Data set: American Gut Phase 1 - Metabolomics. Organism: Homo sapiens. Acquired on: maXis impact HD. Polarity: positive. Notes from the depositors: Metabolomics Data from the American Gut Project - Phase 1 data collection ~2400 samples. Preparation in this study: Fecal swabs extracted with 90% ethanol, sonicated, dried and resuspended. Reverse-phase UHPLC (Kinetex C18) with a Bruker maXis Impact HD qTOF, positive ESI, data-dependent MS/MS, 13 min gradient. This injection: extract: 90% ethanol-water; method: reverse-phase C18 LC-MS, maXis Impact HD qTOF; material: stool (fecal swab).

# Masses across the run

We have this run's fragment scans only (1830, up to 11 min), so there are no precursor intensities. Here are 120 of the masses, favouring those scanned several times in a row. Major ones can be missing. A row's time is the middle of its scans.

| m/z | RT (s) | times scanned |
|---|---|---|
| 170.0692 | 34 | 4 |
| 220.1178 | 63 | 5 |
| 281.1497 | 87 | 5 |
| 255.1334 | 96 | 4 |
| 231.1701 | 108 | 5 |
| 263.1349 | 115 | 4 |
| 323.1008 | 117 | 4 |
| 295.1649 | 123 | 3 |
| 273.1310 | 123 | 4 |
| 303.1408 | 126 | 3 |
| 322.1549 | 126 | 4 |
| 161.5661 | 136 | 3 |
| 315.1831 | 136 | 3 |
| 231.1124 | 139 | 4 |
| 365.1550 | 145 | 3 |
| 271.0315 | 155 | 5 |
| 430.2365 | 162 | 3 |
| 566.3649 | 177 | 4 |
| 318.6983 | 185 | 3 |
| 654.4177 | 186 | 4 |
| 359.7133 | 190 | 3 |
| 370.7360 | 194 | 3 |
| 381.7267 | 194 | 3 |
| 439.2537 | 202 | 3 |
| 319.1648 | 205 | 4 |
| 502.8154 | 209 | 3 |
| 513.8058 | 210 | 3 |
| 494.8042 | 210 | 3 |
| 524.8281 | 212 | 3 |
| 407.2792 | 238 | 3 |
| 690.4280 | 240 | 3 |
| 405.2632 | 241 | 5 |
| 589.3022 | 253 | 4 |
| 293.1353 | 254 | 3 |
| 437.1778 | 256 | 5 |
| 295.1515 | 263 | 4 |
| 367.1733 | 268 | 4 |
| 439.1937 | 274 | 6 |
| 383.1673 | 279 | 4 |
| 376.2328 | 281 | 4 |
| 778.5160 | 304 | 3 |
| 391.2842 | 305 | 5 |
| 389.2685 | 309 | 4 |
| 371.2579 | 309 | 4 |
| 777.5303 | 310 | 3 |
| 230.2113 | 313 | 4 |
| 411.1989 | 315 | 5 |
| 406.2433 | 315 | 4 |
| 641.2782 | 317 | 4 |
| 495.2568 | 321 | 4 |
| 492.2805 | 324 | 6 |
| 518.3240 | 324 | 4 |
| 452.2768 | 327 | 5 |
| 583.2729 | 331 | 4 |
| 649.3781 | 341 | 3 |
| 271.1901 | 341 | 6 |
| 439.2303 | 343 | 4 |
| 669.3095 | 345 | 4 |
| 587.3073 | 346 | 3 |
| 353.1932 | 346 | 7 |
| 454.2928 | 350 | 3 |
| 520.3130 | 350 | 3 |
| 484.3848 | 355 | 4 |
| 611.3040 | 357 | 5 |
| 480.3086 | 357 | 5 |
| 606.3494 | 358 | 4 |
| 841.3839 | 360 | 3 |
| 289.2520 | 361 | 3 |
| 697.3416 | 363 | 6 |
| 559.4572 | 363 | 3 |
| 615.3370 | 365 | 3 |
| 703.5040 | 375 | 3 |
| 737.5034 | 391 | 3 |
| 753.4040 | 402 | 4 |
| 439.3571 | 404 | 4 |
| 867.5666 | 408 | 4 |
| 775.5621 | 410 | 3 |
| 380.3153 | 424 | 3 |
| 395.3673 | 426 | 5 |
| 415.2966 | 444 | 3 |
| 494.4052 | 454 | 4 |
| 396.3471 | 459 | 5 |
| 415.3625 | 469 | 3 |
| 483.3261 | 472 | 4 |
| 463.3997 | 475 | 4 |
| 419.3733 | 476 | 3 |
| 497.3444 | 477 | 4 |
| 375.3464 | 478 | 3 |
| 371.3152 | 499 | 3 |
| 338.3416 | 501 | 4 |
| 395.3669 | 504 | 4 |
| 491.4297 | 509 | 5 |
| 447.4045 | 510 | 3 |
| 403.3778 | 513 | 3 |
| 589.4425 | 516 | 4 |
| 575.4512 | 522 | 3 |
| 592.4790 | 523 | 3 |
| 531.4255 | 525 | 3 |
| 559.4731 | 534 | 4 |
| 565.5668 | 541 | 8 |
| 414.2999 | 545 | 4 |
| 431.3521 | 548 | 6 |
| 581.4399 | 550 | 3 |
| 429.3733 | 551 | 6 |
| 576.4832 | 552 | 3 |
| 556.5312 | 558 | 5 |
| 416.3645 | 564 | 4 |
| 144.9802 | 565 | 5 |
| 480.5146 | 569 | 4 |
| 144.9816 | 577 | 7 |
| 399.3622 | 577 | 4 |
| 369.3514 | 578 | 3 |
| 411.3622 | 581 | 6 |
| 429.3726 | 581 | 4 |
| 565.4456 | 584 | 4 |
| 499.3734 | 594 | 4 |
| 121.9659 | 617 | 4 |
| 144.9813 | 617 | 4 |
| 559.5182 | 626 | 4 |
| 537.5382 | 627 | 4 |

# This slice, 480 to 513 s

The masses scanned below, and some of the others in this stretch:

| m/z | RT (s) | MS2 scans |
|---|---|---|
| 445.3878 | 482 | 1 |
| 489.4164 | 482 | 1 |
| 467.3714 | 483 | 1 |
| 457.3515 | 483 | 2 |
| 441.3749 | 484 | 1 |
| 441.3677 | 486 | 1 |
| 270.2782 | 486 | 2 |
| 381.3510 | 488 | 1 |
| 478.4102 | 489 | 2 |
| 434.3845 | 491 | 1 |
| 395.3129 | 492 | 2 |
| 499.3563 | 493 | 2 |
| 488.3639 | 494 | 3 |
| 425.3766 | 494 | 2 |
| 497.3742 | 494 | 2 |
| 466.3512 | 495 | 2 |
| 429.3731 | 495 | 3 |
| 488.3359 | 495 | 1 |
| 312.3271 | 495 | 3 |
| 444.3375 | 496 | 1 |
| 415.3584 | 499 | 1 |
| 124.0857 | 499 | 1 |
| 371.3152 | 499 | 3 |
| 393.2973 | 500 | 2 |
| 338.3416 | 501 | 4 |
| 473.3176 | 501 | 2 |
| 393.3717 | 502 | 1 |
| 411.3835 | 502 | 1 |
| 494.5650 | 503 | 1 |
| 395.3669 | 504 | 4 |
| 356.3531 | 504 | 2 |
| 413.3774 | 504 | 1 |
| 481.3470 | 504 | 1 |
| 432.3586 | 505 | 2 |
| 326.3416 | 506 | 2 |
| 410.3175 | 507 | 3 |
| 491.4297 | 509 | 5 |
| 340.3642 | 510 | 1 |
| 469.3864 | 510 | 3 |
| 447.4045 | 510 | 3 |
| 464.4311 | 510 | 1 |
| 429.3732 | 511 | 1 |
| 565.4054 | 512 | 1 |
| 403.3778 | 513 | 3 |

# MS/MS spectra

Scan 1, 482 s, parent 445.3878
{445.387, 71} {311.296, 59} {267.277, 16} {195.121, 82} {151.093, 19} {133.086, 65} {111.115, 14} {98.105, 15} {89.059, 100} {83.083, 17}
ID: Tentative composition C26H53O5+.
Structure candidates for C26H52O5 [M+H]+, most likely first: 2-[2-[2-(2-octadec-9-enoxyethoxy)ethoxy]ethoxy]ethanol, CCCCCCCCC=CCCCCCCCCOCCOCCOCCOCCO (0.14); other (0.86)
Assigned peaks: 195.121 C8H19O5+; 445.387 precursor

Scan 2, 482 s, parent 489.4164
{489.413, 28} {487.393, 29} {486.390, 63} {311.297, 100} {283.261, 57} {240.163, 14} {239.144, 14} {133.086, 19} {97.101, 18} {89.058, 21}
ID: Tentative composition C28H57O6+. This scan alone may not settle the call.

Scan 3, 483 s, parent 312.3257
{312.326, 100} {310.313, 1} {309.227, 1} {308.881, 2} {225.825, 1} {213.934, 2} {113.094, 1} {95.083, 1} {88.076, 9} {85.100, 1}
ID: Composition C20H42NO+; not identified further.

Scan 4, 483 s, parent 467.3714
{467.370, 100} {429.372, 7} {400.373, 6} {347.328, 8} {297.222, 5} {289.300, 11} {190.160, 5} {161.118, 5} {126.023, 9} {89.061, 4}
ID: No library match. Formula: undetermined.

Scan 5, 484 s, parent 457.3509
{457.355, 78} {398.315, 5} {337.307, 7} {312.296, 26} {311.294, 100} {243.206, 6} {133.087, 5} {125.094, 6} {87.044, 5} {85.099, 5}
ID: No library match. Ranked ion formulas (unconfirmed): C26H49O6+ 0.17. Precursor loses C6H10O4 to 311.294. Small ions: 87.044 C4H7O2+.

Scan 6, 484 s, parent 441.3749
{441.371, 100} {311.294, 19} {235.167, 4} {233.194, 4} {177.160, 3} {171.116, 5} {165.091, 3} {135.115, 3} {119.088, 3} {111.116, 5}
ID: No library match. Formula: undetermined. Small ions: 171.116 C13H15+, 111.116 C8H15+.

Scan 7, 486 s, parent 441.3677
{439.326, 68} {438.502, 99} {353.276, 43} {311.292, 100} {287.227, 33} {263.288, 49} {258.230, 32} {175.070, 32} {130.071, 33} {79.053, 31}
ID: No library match. Formula: undetermined. Small ions: 79.053 C6H7+.

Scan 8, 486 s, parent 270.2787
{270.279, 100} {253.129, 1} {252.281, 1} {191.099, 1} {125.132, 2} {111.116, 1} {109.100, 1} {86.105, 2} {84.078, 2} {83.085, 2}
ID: Tentative composition C17H36NO+.

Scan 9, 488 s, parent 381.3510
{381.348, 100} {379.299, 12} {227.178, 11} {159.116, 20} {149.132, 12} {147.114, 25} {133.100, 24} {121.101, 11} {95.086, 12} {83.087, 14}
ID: Tentative composition C28H45+.

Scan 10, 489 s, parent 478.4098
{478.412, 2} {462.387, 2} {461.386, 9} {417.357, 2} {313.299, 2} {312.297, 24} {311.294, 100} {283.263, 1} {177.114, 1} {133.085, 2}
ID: Composition C26H56NO6+; not identified further. Much of the strong signal is not assigned to this ion.

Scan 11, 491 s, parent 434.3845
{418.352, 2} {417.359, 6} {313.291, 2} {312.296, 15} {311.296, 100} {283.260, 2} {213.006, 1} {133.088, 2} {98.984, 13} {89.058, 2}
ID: Composition C24H52NO5+; not identified further. Much of the strong signal is not assigned to this ion.

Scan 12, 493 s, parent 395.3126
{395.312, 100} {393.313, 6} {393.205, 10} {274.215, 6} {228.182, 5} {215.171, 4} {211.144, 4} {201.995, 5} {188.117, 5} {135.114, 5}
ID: Tentative composition C24H43O4+. This scan alone may not settle the call.

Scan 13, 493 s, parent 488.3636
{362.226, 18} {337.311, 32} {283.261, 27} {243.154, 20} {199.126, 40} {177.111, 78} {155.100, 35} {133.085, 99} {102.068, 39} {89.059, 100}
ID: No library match. Formula: undetermined. Small ions: 133.085 C6H13O3+, 89.059 C4H9O2+. Often a marker: 133.085 (polyethylene glycol unit), 89.059 (polyethylene glycol unit); isomers are possible.

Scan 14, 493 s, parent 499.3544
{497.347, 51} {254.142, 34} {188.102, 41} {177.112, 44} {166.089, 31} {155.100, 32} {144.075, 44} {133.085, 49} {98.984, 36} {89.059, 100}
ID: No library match. Formula: undetermined. Small ions: 89.059 C4H9O2+. Often a marker: 89.059 (polyethylene glycol unit); isomers are possible.

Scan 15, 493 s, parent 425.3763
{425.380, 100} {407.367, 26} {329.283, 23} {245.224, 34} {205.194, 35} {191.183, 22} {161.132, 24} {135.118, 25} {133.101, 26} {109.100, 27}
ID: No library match. Formula: undetermined. Small ions: 161.132 C12H17+, 133.101 C10H13+, 109.100 C8H13+.

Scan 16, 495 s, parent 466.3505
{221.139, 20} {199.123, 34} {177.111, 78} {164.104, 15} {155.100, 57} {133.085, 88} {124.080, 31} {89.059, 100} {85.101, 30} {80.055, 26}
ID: Tentative composition C27H48NO5+. This scan alone may not settle the call.
Assigned peaks: 85.101 C6H13+

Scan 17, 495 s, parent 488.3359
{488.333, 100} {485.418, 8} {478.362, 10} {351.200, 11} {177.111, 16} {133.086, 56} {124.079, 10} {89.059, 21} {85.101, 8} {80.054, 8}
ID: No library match. Formula: undetermined. Small ions: 133.086 C6H13O3+, 89.059 C4H9O2+, 85.101 C6H13+. Often a marker: 133.086 (polyethylene glycol unit), 89.059 (polyethylene glycol unit); isomers are possible.

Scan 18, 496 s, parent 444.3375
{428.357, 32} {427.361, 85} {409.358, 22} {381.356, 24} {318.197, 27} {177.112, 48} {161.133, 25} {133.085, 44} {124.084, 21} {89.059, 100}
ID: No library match. Formula: undetermined. Small ions: 89.059 C4H9O2+. Often a marker: 89.059 (polyethylene glycol unit); isomers are possible.

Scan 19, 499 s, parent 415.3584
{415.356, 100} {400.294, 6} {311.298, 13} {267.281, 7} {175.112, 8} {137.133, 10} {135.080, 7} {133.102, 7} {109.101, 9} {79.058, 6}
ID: Tentative composition C28H47O2+. This scan alone may not settle the call.

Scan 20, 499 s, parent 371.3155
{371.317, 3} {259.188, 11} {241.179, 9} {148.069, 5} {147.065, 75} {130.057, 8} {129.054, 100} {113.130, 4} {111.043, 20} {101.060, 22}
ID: [M+H]+, C22H42O4, CCCCC(CC)COC(=O)CCCCC(=O)OCC(CC)CCCC, Di(2-ethylhexyl) adipate [level 2].
Assigned peaks: 101.060 C5H9O2+; 111.043 C6H7O2+; 129.054 C6H9O3+; 147.065 C6H11O4+; 241.179 C14H25O3+; 259.188 C14H27O4+; 371.317 precursor

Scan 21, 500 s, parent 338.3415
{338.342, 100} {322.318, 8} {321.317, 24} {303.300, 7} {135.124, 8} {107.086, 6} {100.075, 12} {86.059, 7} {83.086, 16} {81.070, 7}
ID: Composition C22H44NO+; not identified further.

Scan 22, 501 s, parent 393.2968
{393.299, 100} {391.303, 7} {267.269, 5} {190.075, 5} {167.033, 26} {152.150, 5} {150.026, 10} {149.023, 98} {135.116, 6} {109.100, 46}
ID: Comes out with scan 20, and together they fit one molecule, C22H42O4, as [M+H]+ there and [M+Na]+ here. Without that clue: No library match. Ranked ion formulas (unconfirmed): C22H42NaO4+ 0.10. Small ions: 135.116 C10H15+, 109.100 C8H13+.

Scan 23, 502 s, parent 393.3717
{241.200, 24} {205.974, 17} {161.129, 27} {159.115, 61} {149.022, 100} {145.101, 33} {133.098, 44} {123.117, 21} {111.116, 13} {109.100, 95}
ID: Tentative composition C26H49O2+.

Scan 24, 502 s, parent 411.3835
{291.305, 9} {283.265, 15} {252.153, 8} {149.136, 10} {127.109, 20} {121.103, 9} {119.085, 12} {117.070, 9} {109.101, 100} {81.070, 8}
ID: Tentative composition C26H51O3+.
Assigned peaks: 81.070 C6H9+; 109.101 C8H13+; 117.070 C9H9+; 119.085 C9H11+; 291.305 C21H39+

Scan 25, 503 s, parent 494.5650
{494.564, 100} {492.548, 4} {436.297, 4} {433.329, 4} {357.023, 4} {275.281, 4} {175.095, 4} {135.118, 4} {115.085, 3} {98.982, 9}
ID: Tentative composition C34H72N+.

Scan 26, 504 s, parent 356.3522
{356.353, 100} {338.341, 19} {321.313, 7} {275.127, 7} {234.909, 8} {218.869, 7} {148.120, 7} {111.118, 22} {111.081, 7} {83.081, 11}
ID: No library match. Formula: undetermined. Precursor loses H2O to 338.341, H2O + NH3 to 321.313. Small ions: 111.081 C7H11O+.

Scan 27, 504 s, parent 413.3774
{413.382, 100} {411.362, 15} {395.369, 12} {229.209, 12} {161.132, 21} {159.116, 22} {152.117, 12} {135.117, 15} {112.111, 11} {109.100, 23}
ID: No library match. Formula: undetermined. Small ions: 161.132 C12H17+, 159.116 C12H15+, 152.117 C8H14N3+, 135.117 C10H15+, 109.100 C8H13+.

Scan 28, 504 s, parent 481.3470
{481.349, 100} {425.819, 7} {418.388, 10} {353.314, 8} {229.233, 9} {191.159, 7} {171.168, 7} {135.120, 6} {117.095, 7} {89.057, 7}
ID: Tentative composition C26H50NaO6+. This ion alone may not settle the call.

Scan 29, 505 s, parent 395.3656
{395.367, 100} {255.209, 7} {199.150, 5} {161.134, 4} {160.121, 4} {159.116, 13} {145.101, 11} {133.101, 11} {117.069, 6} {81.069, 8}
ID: Tentative composition C29H47+.
Structure candidates, most likely first: Ikshusterol, CCC(CCC(C)C1CCC2C3C(O)C=C4CC(O)CCC4(C)C3CCC12C)C(C)C as [M+H-2H2O]+ (0.19); Stigmast-4-ene-3,6-diol, CCC(CCC(C)C1CCC2C3CC(O)C4=CC(O)CCC4(C)C3CCC12C)C(C)C as [M+H-2H2O]+ (0.04); CCC(CCC(C)C1CCC2C3C=CC4=CC=CCC4(C)C3CCC12C)C(C)C as [M+H]+ (0.04); other (0.73)
Assigned peaks: 81.069 C6H9+; 117.069 C9H9+; 133.101 C10H13+; 145.101 C11H13+; 159.116 C12H15+; 255.209 C19H27+; 395.367 precursor

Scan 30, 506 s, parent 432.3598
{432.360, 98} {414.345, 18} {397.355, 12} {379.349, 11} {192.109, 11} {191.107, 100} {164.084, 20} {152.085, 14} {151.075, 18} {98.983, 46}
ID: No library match. Formula: undetermined. Small ions: 151.075 C9H11O2+.

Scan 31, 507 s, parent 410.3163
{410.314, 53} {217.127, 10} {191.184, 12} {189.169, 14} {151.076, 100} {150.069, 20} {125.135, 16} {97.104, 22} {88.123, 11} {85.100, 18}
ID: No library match. Formula: undetermined. Small ions: 85.100 C6H13+.

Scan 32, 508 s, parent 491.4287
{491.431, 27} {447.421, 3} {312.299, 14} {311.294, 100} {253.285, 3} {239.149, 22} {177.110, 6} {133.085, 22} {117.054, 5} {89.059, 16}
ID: Composition C28H59O6+; not identified further.

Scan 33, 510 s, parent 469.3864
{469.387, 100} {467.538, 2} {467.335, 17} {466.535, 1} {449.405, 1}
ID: Tentative composition C26H54NaO5+. This ion alone may not settle the call.

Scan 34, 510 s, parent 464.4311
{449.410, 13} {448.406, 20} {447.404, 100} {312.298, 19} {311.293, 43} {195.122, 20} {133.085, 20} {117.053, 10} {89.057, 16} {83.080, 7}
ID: Tentative composition C26H58NO5+.
Structure candidates for C26H54O5 [M+NH4]+, most likely first: 2-[2-[2-(2-octadecoxyethoxy)ethoxy]ethoxy]ethanol, CCCCCCCCCCCCCCCCCCOCCOCCOCCOCCO (0.38); other (0.62)
Assigned peaks: 195.122 C8H19O5+; 447.404 C26H55O5+

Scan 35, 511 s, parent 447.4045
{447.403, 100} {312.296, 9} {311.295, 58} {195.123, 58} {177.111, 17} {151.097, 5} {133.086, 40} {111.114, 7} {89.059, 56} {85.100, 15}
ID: Composition C26H55O5+; not identified further.
Assigned peaks: 85.100 C6H13+; 195.123 C8H19O5+; 447.403 precursor

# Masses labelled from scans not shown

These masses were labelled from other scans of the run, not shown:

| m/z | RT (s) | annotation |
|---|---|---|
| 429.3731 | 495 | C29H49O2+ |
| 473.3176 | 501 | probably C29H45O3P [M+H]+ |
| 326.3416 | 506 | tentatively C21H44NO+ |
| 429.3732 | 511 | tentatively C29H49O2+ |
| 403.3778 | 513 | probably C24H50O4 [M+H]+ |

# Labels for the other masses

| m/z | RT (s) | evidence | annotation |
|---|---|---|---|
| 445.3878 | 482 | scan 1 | tentatively C26H53O5+ |
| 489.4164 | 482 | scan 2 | tentatively C28H57O6+ |
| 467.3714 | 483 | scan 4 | unknown |
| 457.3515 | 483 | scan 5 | unknown |
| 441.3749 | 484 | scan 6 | unknown |
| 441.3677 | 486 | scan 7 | unknown |
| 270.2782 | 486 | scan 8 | tentatively C17H36NO+ |
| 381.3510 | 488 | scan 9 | tentatively C28H45+ |
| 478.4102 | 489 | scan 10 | probably C26H56NO6+ (the spectrum may be mixed) |
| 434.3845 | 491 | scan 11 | probably C24H52NO5+ (the spectrum may be mixed) |
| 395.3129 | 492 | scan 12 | tentatively C24H43O4+ |
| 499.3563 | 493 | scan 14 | unknown |
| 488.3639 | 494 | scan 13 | unknown |
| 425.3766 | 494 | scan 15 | unknown |
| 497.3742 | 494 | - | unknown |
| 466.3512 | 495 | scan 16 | tentatively C27H48NO5+ |
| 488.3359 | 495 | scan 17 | unknown |
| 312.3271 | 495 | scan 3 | probably C20H42NO+ |
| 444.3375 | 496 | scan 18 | unknown |
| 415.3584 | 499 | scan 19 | tentatively C28H47O2+ |
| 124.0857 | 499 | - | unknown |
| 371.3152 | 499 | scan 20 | putatively Di(2-ethylhexyl) adipate, C22H42O4 [M+H]+, usually a lab contaminant |
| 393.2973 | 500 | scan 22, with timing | probably [M+Na]+ of the molecule that gives 371.3152 (putatively Di(2-ethylhexyl) adipate), usually a lab contaminant |
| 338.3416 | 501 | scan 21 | probably C22H44NO+ |
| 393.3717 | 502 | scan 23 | tentatively C26H49O2+ |
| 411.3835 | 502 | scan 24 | tentatively C26H51O3+ |
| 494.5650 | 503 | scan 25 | tentatively C34H72N+ |
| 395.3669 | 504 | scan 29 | tentatively C29H47+ |
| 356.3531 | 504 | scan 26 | unknown |
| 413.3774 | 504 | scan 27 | unknown |
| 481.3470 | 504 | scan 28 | tentatively C26H50NaO6+ |
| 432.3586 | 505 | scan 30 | unknown |
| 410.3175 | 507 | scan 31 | unknown |
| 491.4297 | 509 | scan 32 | probably C28H59O6+ |
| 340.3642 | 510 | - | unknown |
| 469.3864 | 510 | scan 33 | tentatively C26H54NaO5+ |
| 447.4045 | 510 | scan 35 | C26H55O5+ |
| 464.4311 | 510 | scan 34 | tentatively C26H58NO5+ |
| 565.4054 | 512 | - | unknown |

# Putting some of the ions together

- At 499 s, 2 masses probably come from one molecule, putatively Di(2-ethylhexyl) adipate (C22H42O4), usually a lab contaminant: 371.3152 [M+H]+ and 393.2973 [M+Na]+.